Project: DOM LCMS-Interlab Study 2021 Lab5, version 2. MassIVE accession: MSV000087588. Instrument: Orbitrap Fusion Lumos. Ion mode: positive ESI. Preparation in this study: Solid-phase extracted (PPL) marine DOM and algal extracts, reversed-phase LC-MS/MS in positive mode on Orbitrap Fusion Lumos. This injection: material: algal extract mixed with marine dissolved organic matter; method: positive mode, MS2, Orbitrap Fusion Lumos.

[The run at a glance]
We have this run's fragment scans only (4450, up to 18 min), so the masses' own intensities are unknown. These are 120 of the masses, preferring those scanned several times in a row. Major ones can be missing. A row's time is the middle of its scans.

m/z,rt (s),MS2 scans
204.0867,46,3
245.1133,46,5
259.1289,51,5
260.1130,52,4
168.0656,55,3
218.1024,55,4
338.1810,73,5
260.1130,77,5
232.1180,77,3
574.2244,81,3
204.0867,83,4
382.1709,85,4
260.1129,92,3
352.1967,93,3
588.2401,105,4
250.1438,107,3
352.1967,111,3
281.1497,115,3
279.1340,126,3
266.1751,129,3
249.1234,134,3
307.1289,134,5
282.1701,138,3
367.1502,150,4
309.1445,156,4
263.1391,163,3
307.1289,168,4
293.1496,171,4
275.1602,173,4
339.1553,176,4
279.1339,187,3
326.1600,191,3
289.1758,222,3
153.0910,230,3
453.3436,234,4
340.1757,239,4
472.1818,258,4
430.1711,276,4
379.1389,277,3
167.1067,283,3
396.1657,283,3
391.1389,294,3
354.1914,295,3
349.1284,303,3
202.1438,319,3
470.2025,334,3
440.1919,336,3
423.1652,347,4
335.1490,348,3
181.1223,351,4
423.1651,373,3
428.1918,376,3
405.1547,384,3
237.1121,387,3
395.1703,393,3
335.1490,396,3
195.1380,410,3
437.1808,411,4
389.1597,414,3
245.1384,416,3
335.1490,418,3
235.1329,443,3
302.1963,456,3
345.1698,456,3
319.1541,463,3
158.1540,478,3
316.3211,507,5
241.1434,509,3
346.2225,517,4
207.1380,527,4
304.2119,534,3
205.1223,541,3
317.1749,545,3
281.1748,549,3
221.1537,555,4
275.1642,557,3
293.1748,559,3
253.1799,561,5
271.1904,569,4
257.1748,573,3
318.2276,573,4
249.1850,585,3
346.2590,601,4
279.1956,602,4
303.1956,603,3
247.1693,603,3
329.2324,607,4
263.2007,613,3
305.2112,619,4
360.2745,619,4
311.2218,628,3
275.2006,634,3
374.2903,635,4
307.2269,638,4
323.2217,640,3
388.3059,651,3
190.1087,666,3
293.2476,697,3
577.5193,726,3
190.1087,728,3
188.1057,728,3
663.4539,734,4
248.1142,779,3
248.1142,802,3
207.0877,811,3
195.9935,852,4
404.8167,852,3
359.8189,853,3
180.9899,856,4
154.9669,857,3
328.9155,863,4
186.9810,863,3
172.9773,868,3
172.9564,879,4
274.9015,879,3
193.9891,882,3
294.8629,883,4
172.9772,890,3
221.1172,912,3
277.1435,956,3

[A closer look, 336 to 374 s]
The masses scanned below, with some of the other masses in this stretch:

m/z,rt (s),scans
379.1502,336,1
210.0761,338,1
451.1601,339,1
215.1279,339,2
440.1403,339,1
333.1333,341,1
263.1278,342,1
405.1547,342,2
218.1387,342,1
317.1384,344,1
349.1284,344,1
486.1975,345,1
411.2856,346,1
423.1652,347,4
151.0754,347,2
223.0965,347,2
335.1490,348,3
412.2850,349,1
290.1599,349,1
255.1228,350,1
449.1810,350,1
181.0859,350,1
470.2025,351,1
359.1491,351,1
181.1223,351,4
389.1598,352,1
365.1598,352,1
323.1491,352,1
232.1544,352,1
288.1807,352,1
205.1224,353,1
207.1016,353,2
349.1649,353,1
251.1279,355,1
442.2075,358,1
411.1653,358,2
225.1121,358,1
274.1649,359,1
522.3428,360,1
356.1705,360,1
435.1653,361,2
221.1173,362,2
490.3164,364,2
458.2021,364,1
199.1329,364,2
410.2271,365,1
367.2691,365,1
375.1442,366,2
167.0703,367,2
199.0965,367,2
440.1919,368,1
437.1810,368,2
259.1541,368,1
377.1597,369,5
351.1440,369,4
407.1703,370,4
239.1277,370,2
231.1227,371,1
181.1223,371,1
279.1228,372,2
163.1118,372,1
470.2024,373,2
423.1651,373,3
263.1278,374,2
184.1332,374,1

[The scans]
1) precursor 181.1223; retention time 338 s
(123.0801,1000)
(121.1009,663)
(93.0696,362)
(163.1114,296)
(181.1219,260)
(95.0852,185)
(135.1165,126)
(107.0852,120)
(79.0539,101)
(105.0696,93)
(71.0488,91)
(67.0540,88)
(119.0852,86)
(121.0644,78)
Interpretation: Composition C11H17O2+; not identified further. (p = 1.00).
Annotated peaks: m/z 67.0540 C5H7+; m/z 71.0488 C4H7O+; m/z 79.0539 C6H7+; m/z 93.0696 C7H9+ (C4H8O2 lost); m/z 95.0852 C7H11+ (C4H6O2 lost); m/z 105.0696 C8H9+ (C3H8O2 lost); m/z 107.0852 C8H11+ (C3H6O2 lost); m/z 119.0852 C9H11+ (C2H6O2 lost); m/z 121.0644 C8H9O+ (C3H8O lost); m/z 121.1009 C9H13+ (C2H4O2 lost); m/z 123.0801 C8H11O+ (C3H6O lost); m/z 135.1165 C10H15+ (CH2O2 lost); m/z 163.1114 C11H15O+ (H2O lost); m/z 181.1219 C11H17O2+ (precursor)

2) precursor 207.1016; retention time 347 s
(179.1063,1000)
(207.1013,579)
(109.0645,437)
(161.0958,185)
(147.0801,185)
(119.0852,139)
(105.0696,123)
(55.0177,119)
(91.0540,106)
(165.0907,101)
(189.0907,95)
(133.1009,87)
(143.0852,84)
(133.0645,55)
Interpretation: Composition C12H15O3+; not identified further. (p = 1.00).
Annotated peaks: m/z 55.0177 C3H3O+; m/z 91.0540 C7H7+; m/z 105.0696 C8H9+; m/z 109.0645 C7H9O+ (C5H6O2 lost); m/z 119.0852 C9H11+ (C3H4O3 lost); m/z 133.0645 C9H9O+ (C3H6O2 lost); m/z 133.1009 C10H13+ (C2H2O3 lost); m/z 143.0852 C11H11+ (CH2O2 + H2O lost); m/z 147.0801 C10H11O+ (C2H4O2 lost); m/z 161.0958 C11H13O+ (CH2O2 lost); m/z 165.0907 C10H13O2+ (C2H2O lost); m/z 179.1063 C11H15O2+ (CO lost); m/z 189.0907 C12H13O2+ (H2O lost); m/z 207.1013 C12H15O3+ (precursor)

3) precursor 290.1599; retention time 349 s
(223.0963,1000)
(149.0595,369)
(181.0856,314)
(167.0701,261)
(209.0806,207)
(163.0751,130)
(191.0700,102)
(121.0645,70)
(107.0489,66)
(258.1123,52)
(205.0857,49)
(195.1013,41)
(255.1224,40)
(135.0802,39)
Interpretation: Likely formula C13H20O6 ([M+NH4]+, ion C13H24NO6+). (p = 0.99).
Annotated peaks: m/z 107.0489 C7H7O+; m/z 121.0645 C8H9O+; m/z 149.0595 C9H9O2+; m/z 163.0751 C10H11O2+; m/z 181.0856 C10H13O3+; m/z 191.0700 C11H11O3+; m/z 195.1013 C11H15O3+; m/z 205.0857 C12H13O3+; m/z 209.0806 C11H13O4+; m/z 223.0963 C12H15O4+

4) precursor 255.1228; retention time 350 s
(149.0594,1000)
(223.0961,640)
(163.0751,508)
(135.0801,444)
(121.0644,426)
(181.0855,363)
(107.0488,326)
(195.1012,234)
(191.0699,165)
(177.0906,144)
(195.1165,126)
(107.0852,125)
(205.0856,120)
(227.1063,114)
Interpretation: Elutes with scan 3, and together they fit one molecule, C13H20O6, as [M+NH4]+ there and [M+H-H2O]+ here. That would make the ion C13H19O5+.
Annotated peaks: m/z 107.0488 C7H7O+; m/z 107.0852 C8H11+; m/z 121.0644 C8H9O+; m/z 135.0801 C9H11O+; m/z 149.0594 C9H9O2+; m/z 163.0751 C10H11O2+ (C3H8O3 lost); m/z 177.0906 C11H13O2+ (C2H6O3 lost); m/z 181.0855 C10H13O3+ (C3H6O2 lost); m/z 191.0699 C11H11O3+; m/z 195.1012 C11H15O3+ (C2H4O2 lost); m/z 205.0856 C12H13O3+; m/z 223.0961 C12H15O4+ (CH4O lost)

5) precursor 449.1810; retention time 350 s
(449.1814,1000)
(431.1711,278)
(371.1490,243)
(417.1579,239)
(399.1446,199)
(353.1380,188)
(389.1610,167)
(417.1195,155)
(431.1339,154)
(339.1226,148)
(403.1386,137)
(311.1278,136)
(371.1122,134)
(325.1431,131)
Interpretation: Composition C23H29O9+; not identified further. (p = 0.99).
Annotated peaks: m/z 311.1278 C19H19O4+; m/z 325.1431 C20H21O4+; m/z 339.1226 C20H19O5+; m/z 353.1380 C21H21O5+; m/z 371.1122 C20H19O7+; m/z 371.1490 C21H23O6+ (C2H6O3 lost); m/z 403.1386 C21H23O8+ (C2H6O lost); m/z 449.1814 C23H29O9+ (precursor)

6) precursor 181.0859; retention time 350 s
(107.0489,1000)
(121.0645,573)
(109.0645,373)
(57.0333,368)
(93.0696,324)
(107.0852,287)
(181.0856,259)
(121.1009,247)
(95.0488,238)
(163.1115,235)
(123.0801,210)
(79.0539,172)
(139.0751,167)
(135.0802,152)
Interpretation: Composition C10H13O3+; not identified further. (p = 1.00).
Annotated peaks: m/z 57.0333 C3H5O+; m/z 79.0539 C6H7+; m/z 93.0696 C7H9+ (C3H4O3 lost); m/z 95.0488 C6H7O+ (C4H6O2 lost); m/z 107.0489 C7H7O+ (C3H6O2 lost); m/z 107.0852 C8H11+ (C2H2O3 lost); m/z 109.0645 C7H9O+ (C3H4O2 lost); m/z 121.0645 C8H9O+ (C2H4O2 lost); m/z 123.0801 C8H11O+ (C2H2O2 lost); m/z 135.0802 C9H11O+ (CH2O2 lost); m/z 139.0751 C8H11O2+ (C2H2O lost); m/z 181.0856 C10H13O3+ (precursor)

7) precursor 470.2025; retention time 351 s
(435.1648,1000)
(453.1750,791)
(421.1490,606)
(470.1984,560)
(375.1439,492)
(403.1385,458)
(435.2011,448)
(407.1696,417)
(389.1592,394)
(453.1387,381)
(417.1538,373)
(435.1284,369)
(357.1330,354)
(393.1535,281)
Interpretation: Composition C22H32NO10+; not identified further. (p = 0.99).
Annotated peaks: m/z 357.1330 C20H21O6+; m/z 375.1439 C20H23O7+; m/z 389.1592 C21H25O7+; m/z 393.1535 C20H25O8+ (C2H7NO2 lost); m/z 403.1385 C21H23O8+; m/z 407.1696 C21H27O8+ (CH5NO2 lost); m/z 417.1538 C22H25O8+ (2 H2O + NH3 lost); m/z 421.1490 C21H25O9+; m/z 435.1648 C22H27O9+ (H2O + NH3 lost); m/z 453.1750 C22H29O10+ (NH3 lost); m/z 470.1984 C22H32NO10+ (precursor)

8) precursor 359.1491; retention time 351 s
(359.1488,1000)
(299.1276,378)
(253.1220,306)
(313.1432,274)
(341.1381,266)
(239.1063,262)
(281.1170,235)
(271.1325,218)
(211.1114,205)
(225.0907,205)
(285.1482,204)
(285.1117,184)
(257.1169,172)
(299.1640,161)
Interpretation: Composition C20H23O6+; not identified further. (p = 1.00).
Annotated peaks: m/z 211.1114 C15H15O+; m/z 225.0907 C15H13O2+; m/z 239.1063 C16H15O2+; m/z 253.1220 C17H17O2+; m/z 257.1169 C16H17O3+; m/z 271.1325 C17H19O3+ (C3H4O3 lost); m/z 281.1170 C18H17O3+ (C2H6O3 lost); m/z 285.1117 C17H17O4+ (C3H6O2 lost); m/z 285.1482 C18H21O3+ (C2H2O3 lost); m/z 299.1276 C18H19O4+ (C2H4O2 lost); m/z 313.1432 C19H21O4+ (CH2O2 lost); m/z 341.1381 C20H21O5+ (H2O lost); m/z 359.1488 C20H23O6+ (precursor)

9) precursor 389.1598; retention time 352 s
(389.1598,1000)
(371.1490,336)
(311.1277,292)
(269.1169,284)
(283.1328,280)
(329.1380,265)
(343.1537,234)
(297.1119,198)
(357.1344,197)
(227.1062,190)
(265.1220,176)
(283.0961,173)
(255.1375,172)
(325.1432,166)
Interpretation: Composition C21H25O7+; not identified further. (p = 0.99).
Annotated peaks: m/z 227.1062 C15H15O2+; m/z 255.1375 C17H19O2+; m/z 265.1220 C18H17O2+; m/z 269.1169 C17H17O3+; m/z 283.0961 C17H15O4+; m/z 283.1328 C18H19O3+; m/z 297.1119 C18H17O4+ (C3H8O3 lost); m/z 311.1277 C19H19O4+ (C2H6O3 lost); m/z 325.1432 C20H21O4+ (CH2O2 + H2O lost); m/z 329.1380 C19H21O5+ (C2H4O2 lost); m/z 343.1537 C20H23O5+ (CH2O2 lost); m/z 371.1490 C21H23O6+ (H2O lost); m/z 389.1598 C21H25O7+ (precursor)

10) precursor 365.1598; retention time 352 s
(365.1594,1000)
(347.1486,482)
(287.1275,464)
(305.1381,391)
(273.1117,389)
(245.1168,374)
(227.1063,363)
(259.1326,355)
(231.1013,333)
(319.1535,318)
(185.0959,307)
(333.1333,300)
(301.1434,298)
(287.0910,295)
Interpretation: Composition C19H25O7+; not identified further. (p = 1.00).
Annotated peaks: m/z 185.0959 C13H13O+; m/z 227.1063 C15H15O2+; m/z 231.1013 C14H15O3+; m/z 245.1168 C15H17O3+; m/z 259.1326 C16H19O3+; m/z 273.1117 C16H17O4+ (C3H8O3 lost); m/z 287.0910 C16H15O5+; m/z 287.1275 C17H19O4+ (C2H6O3 lost); m/z 301.1434 C18H21O4+ (CH2O2 + H2O lost); m/z 305.1381 C17H21O5+ (C2H4O2 lost); m/z 319.1535 C18H23O5+ (CH2O2 lost); m/z 333.1333 C18H21O6+ (CH4O lost); m/z 347.1486 C19H23O6+ (H2O lost); m/z 365.1594 C19H25O7+ (precursor)

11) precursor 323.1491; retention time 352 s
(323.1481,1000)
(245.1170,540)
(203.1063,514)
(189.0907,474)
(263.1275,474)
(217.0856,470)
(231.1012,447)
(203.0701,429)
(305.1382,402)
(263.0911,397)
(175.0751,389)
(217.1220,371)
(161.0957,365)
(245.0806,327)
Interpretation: Likely formula C17H22O6 ([M+H]+, ion C17H23O6+). (p = 0.86).
Annotated peaks: m/z 161.0957 C11H13O+; m/z 175.0751 C11H11O2+; m/z 189.0907 C12H13O2+; m/z 203.0701 C12H11O3+; m/z 203.1063 C13H15O2+; m/z 217.0856 C13H13O3+; m/z 217.1220 C14H17O2+; m/z 231.1012 C14H15O3+ (C3H8O3 lost); m/z 245.0806 C14H13O4+; m/z 245.1170 C15H17O3+ (C2H6O3 lost); m/z 263.0911 C14H15O5+ (C3H8O lost); m/z 263.1275 C15H19O4+ (C2H4O2 lost); m/z 305.1382 C17H21O5+ (H2O lost); m/z 323.1481 C17H23O6+ (precursor)

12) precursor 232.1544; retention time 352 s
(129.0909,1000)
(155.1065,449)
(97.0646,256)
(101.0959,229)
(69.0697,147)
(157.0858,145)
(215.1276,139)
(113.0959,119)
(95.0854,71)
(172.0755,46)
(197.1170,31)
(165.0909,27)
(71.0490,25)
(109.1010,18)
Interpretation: Composition C11H22NO4+; not identified further. (p = 1.00).
Annotated peaks: m/z 69.0697 C5H9+; m/z 95.0854 C7H11+; m/z 97.0646 C6H9O+; m/z 101.0959 C6H13O+; m/z 113.0959 C7H13O+; m/z 129.0909 C7H13O2+; m/z 155.1065 C9H15O2+ (C2H7NO2 lost); m/z 157.0858 C8H13O3+ (C3H9NO lost); m/z 215.1276 C11H19O4+ (NH3 lost)

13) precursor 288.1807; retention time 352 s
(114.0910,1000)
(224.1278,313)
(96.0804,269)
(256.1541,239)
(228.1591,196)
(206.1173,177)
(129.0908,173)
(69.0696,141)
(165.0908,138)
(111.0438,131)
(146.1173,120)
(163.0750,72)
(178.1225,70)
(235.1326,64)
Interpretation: Likely formula C14H25NO5 ([M+H]+, ion C14H26NO5+). (p = 0.96). Likely class: Fatty Acyls.
Annotated peaks: m/z 69.0696 C5H9+; m/z 96.0804 C6H10N+; m/z 111.0438 C6H7O2+; m/z 114.0910 C6H12NO+; m/z 129.0908 C7H13O2+; m/z 146.1173 C7H16NO2+; m/z 178.1225 C11H16NO+; m/z 206.1173 C12H16NO2+; m/z 224.1278 C12H18NO3+; m/z 228.1591 C12H22NO3+ (C2H4O2 lost); m/z 235.1326 C14H19O3+ (2 H2O + NH3 lost); m/z 256.1541 C13H22NO4+ (CH4O lost)
Ranked candidates for C14H25NO5 [M+H]+: COC(=O)CCCCCNC(=O)CCCCCC(=O)O (in silico) (0.10); COC(=O)CCCCCNC(=O)CCCCC(=O)OC (in silico) (0.05); other (0.85)

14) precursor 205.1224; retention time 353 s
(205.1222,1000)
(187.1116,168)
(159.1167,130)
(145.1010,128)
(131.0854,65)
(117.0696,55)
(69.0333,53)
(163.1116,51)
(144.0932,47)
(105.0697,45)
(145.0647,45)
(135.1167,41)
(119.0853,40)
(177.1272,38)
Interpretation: Composition C13H17O2+; not identified further. (p = 1.00).
Annotated peaks: m/z 69.0333 C4H5O+; m/z 105.0697 C8H9+; m/z 117.0696 C9H9+ (C4H8O2 lost); m/z 119.0853 C9H11+ (C4H6O2 lost); m/z 131.0854 C10H11+ (C3H6O2 lost); m/z 135.1167 C10H15+ (C3H2O2 lost); m/z 144.0932 C11H12+•; m/z 145.0647 C10H9O+ (C3H8O lost); m/z 145.1010 C11H13+ (C2H4O2 lost); m/z 159.1167 C12H15+ (CH2O2 lost); m/z 163.1116 C11H15O+ (C2H2O lost); m/z 177.1272 C12H17O+ (CO lost); m/z 187.1116 C13H15O+ (H2O lost); m/z 205.1222 C13H17O2+ (precursor)

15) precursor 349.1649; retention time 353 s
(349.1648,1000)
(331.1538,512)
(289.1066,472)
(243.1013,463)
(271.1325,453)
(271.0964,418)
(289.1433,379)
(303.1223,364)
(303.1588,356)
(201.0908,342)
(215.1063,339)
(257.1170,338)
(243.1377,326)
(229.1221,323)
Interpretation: Composition C19H25O6+; not identified further. (p = 0.97).
Annotated peaks: m/z 201.0908 C13H13O2+; m/z 215.1063 C14H15O2+; m/z 229.1221 C15H17O2+; m/z 243.1013 C15H15O3+; m/z 243.1377 C16H19O2+; m/z 257.1170 C16H17O3+ (C3H8O3 lost); m/z 271.0964 C16H15O4+; m/z 271.1325 C17H19O3+ (C2H6O3 lost); m/z 289.1066 C16H17O5+ (C3H8O lost); m/z 289.1433 C17H21O4+ (C2H4O2 lost); m/z 303.1223 C17H19O5+ (C2H6O lost); m/z 303.1588 C18H23O4+ (CH2O2 lost); m/z 331.1538 C19H23O5+ (H2O lost); m/z 349.1648 C19H25O6+ (precursor)

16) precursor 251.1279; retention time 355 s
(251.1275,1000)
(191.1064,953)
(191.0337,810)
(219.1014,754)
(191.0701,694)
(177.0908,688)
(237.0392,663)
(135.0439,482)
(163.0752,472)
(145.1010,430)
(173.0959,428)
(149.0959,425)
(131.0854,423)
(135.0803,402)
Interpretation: Composition C14H19O4+; not identified further. (p = 1.00).
Annotated peaks: m/z 131.0854 C10H11+; m/z 135.0439 C8H7O2+; m/z 135.0803 C9H11O+; m/z 145.1010 C11H13+; m/z 149.0959 C10H13O+; m/z 163.0752 C10H11O2+ (C4H8O2 lost); m/z 173.0959 C12H13O+ (C2H6O3 lost); m/z 177.0908 C11H13O2+ (C3H6O2 lost); m/z 191.0701 C11H11O3+ (C3H8O lost); m/z 191.1064 C12H15O2+ (C2H4O2 lost); m/z 219.1014 C13H15O3+ (CH4O lost); m/z 251.1275 C14H19O4+ (precursor)

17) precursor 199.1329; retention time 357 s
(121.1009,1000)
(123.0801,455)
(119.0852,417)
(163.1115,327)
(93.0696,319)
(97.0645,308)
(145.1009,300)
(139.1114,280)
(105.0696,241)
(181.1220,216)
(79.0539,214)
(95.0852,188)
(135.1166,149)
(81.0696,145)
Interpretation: Likely formula C11H18O3 ([M+H]+, ion C11H19O3+). (p = 0.87).
Annotated peaks: m/z 79.0539 C6H7+; m/z 81.0696 C6H9+; m/z 93.0696 C7H9+; m/z 95.0852 C7H11+; m/z 97.0645 C6H9O+; m/z 105.0696 C8H9+; m/z 119.0852 C9H11+; m/z 121.1009 C9H13+ (C2H6O3 lost); m/z 123.0801 C8H11O+ (C3H8O2 lost); m/z 135.1166 C10H15+ (CH2O2 + H2O lost); m/z 139.1114 C9H15O+ (C2H4O2 lost); m/z 145.1009 C11H13+ (3 H2O lost); m/z 163.1115 C11H15O+ (2 H2O lost); m/z 181.1220 C11H17O2+ (H2O lost)

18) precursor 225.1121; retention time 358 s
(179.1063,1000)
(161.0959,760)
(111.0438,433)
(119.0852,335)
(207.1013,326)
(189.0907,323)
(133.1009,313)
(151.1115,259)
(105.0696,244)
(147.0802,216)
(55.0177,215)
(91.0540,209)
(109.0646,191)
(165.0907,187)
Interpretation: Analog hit: a known compound | CC(C(=O)O)=C1CCC2(C)CCC(O)C(C)C2C1=O | [M+H]+ | delta -42.0470 | -C3H6. Formula C12H16O4, [M+H]+. Treat the relationship as a lead only.
Annotated peaks: m/z 55.0177 C3H3O+; m/z 91.0540 C7H7+; m/z 105.0696 C8H9+; m/z 109.0646 C7H9O+; m/z 119.0852 C9H11+; m/z 133.1009 C10H13+ (C2H4O4 lost); m/z 147.0802 C10H11O+ (C2H6O3 lost); m/z 151.1115 C10H15O+ (C2H2O3 lost); m/z 161.0959 C11H13O+ (CH2O2 + H2O lost); m/z 165.0907 C10H13O2+ (C2H4O2 lost); m/z 179.1063 C11H15O2+ (CH2O2 lost); m/z 189.0907 C12H13O2+ (2 H2O lost); m/z 207.1013 C12H15O3+ (H2O lost)

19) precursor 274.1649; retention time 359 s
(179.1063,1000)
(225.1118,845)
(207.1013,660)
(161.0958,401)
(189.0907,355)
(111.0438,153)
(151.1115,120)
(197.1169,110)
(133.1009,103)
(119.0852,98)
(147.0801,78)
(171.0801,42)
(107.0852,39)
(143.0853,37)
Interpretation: Composition C13H24NO5+; not identified further. (p = 1.00).
Annotated peaks: m/z 111.0438 C6H7O2+; m/z 119.0852 C9H11+; m/z 133.1009 C10H13+; m/z 147.0801 C10H11O+; m/z 151.1115 C10H15O+; m/z 161.0958 C11H13O+; m/z 171.0801 C12H11O+; m/z 179.1063 C11H15O2+; m/z 189.0907 C12H13O2+; m/z 197.1169 C11H17O3+ (C2H7NO2 lost); m/z 207.1013 C12H15O3+; m/z 225.1118 C12H17O4+

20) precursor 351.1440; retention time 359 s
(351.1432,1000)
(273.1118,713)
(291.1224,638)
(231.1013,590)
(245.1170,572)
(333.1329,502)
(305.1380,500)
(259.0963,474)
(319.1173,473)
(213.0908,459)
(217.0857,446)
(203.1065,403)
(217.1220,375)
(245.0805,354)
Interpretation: Composition C18H23O7+; not identified further. (p = 1.00).
Annotated peaks: m/z 203.1065 C13H15O2+; m/z 213.0908 C14H13O2+; m/z 217.0857 C13H13O3+; m/z 217.1220 C14H17O2+; m/z 231.1013 C14H15O3+; m/z 245.0805 C14H13O4+; m/z 245.1170 C15H17O3+; m/z 259.0963 C15H15O4+ (C3H8O3 lost); m/z 273.1118 C16H17O4+ (C2H6O3 lost); m/z 291.1224 C16H19O5+ (C2H4O2 lost); m/z 305.1380 C17H21O5+ (CH2O2 lost); m/z 319.1173 C17H19O6+ (CH4O lost); m/z 333.1329 C18H21O6+ (H2O lost); m/z 351.1432 C18H23O7+ (precursor)

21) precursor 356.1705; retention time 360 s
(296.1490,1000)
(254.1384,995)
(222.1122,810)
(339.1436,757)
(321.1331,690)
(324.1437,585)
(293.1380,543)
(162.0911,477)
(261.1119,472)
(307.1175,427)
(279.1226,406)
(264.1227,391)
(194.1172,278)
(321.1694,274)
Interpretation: Composition C17H26NO7+; not identified further. (p = 1.00).
Annotated peaks: m/z 162.0911 C10H12NO+; m/z 194.1172 C11H16NO2+; m/z 222.1122 C12H16NO3+; m/z 254.1384 C13H20NO4+; m/z 261.1119 C15H17O4+; m/z 264.1227 C14H18NO4+ (C3H8O3 lost); m/z 279.1226 C15H19O5+ (C2H7NO2 lost); m/z 293.1380 C16H21O5+ (CH5NO2 lost); m/z 296.1490 C15H22NO5+ (C2H4O2 lost); m/z 307.1175 C16H19O6+; m/z 321.1331 C17H21O6+ (H2O + NH3 lost); m/z 324.1437 C16H22NO6+ (CH4O lost); m/z 339.1436 C17H23O7+ (NH3 lost)

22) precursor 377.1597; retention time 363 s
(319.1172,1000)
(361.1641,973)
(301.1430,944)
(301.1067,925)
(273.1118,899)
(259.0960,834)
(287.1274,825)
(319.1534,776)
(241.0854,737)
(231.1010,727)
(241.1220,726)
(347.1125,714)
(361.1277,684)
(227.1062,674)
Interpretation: Composition C20H25O7+; not identified further. (p = 0.99).
Annotated peaks: m/z 227.1062 C15H15O2+; m/z 231.1010 C14H15O3+; m/z 241.0854 C15H13O3+; m/z 241.1220 C16H17O2+; m/z 259.0960 C15H15O4+; m/z 273.1118 C16H17O4+; m/z 287.1274 C17H19O4+ (C3H6O3 lost); m/z 301.1067 C17H17O5+ (C3H8O2 lost); m/z 301.1430 C18H21O4+ (C2H4O3 lost); m/z 319.1172 C17H19O6+ (C3H6O lost); m/z 319.1534 C18H23O5+ (C2H2O2 lost); m/z 347.1125 C18H19O7+ (C2H6 lost); m/z 361.1277 C19H21O7+ (CH4 lost)

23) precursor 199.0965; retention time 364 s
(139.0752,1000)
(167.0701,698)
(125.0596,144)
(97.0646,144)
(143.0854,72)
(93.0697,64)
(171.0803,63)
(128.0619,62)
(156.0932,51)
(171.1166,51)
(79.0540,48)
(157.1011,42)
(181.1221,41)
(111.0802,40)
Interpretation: Likely formula C10H14O4 ([M+H]+, ion C10H15O4+). (p = 0.86).
Annotated peaks: m/z 79.0540 C6H7+; m/z 93.0697 C7H9+; m/z 97.0646 C6H9O+; m/z 125.0596 C7H9O2+ (C3H6O2 lost); m/z 139.0752 C8H11O2+ (C2H4O2 lost); m/z 167.0701 C9H11O3+ (CH4O lost)

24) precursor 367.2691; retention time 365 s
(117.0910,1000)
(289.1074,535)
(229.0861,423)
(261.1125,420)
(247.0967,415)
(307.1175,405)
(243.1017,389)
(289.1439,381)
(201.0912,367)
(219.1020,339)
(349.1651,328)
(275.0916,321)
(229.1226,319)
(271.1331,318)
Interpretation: By mass alone: 117.0910 C6H13O2+. No confident formula. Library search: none.

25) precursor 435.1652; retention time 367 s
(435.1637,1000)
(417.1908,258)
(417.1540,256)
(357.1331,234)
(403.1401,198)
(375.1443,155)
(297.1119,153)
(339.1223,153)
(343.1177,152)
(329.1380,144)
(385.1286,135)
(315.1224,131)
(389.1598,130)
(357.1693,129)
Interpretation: Likely formula C22H26O9 ([M+H]+, ion C22H27O9+). (p = 0.84).
Annotated peaks: m/z 297.1119 C18H17O4+; m/z 315.1224 C18H19O5+; m/z 329.1380 C19H21O5+; m/z 339.1223 C20H19O5+; m/z 343.1177 C19H19O6+ (C3H8O3 lost); m/z 357.1331 C20H21O6+ (C2H6O3 lost); m/z 357.1693 C21H25O5+ (CH2O4 lost); m/z 389.1598 C21H25O7+ (CH2O2 lost); m/z 417.1540 C22H25O8+ (H2O lost); m/z 435.1637 C22H27O9+ (precursor)

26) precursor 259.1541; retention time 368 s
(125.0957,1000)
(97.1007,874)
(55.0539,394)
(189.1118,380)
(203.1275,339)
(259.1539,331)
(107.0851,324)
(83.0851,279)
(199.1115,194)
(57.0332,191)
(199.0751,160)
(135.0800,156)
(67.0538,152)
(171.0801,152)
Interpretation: Likely formula C13H22O5 ([M+H]+, ion C13H23O5+). (p = 0.84).
Annotated peaks: m/z 55.0539 C4H7+; m/z 57.0332 C3H5O+; m/z 67.0538 C5H7+; m/z 83.0851 C6H11+; m/z 97.1007 C7H13+; m/z 107.0851 C8H11+; m/z 125.0957 C8H13O+; m/z 135.0800 C9H11O+; m/z 171.0801 C12H11O+; m/z 189.1118 C9H17O4+ (C4H6O lost); m/z 203.1275 C10H19O4+ (C3H4O lost); m/z 259.1539 C13H23O5+ (precursor)
Ranked candidates for C13H22O5 [M+H]+: COC(=O)CCCCCCCC(=O)OCC1CO1 (in silico) (0.05); 9-[(3-methyloxiran-2-yl)methoxy]-9-oxononanoic acid, CC1OC1COC(=O)CCCCCCCC(=O)O (0.04); 10-(oxiran-2-ylmethoxy)-10-oxodecanoic acid, O=C(O)CCCCCCCCC(=O)OCC1CO1 (0.03); other (0.88)

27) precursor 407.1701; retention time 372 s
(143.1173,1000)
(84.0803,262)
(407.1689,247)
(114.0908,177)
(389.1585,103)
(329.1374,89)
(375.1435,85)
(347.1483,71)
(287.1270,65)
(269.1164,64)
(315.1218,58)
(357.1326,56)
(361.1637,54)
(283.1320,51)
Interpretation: Neutral losses: H2O to 389.1585. By mass alone: 143.1173 C7H15N2O+, 114.0908 C6H12NO+, 84.0803 C5H10N+. No confident formula. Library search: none.

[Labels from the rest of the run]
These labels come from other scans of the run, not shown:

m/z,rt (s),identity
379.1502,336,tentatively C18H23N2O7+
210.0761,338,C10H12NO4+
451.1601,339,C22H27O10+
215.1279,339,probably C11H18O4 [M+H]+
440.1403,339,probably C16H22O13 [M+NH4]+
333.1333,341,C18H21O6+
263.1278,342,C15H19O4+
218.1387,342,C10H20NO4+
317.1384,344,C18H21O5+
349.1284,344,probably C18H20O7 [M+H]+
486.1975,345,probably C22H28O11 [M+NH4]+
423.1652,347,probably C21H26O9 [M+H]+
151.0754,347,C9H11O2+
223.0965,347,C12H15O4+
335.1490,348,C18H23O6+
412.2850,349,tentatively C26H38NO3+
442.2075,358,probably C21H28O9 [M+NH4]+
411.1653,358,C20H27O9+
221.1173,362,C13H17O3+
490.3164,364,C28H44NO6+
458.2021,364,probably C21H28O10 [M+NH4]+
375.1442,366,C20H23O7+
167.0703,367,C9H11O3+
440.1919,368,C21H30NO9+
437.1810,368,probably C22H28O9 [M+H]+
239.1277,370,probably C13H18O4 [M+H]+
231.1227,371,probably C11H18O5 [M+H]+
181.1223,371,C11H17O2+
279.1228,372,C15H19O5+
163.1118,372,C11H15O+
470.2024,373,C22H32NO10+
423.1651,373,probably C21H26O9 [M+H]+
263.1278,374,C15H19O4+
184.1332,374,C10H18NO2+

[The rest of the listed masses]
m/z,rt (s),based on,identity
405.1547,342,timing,probably [M+H-H2O]+ of the molecule that gives 423.1652 (C21H26O9)
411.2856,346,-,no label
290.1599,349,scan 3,probably C13H20O6 [M+NH4]+
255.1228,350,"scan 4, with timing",probably [M+H-H2O]+ of the molecule that gives 290.1599 (C13H20O6)
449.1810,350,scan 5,C23H29O9+
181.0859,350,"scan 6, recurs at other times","C10H13O3+ (perhaps background, or a peak's tail)"
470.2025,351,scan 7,C22H32NO10+
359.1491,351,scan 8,C20H23O6+
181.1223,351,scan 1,C11H17O2+
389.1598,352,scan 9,C21H25O7+
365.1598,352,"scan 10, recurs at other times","C19H25O7+ (perhaps background, or a peak's tail)"
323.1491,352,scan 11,probably C17H22O6 [M+H]+
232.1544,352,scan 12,C11H22NO4+
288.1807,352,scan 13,probably C14H25NO5 [M+H]+
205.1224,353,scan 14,C13H17O2+
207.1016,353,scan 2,C12H15O3+
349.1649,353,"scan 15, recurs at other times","C19H25O6+ (perhaps background, or a peak's tail)"
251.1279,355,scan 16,C14H19O4+
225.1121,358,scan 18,probably C12H16O4 [M+H]+
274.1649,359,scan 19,C13H24NO5+
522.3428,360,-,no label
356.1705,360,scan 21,C17H26NO7+
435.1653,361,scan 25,probably C22H26O9 [M+H]+
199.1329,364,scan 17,probably C11H18O3 [M+H]+
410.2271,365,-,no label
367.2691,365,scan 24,no label
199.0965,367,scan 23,probably C10H14O4 [M+H]+
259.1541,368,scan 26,probably C13H22O5 [M+H]+
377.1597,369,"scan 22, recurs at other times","C20H25O7+ (perhaps background, or a peak's tail)"
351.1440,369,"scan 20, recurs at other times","C18H23O7+ (perhaps background, or a peak's tail)"
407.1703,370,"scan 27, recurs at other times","no label (perhaps background, or a peak's tail)"

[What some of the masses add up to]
- At 347 s, 2 masses probably come from one molecule, C21H26O9: 423.1652 [M+H]+ and 405.1547 [M+H-H2O]+.
- At 349 s, 2 masses probably come from one molecule, C13H20O6: 290.1599 [M+NH4]+ and 255.1228 [M+H-H2O]+.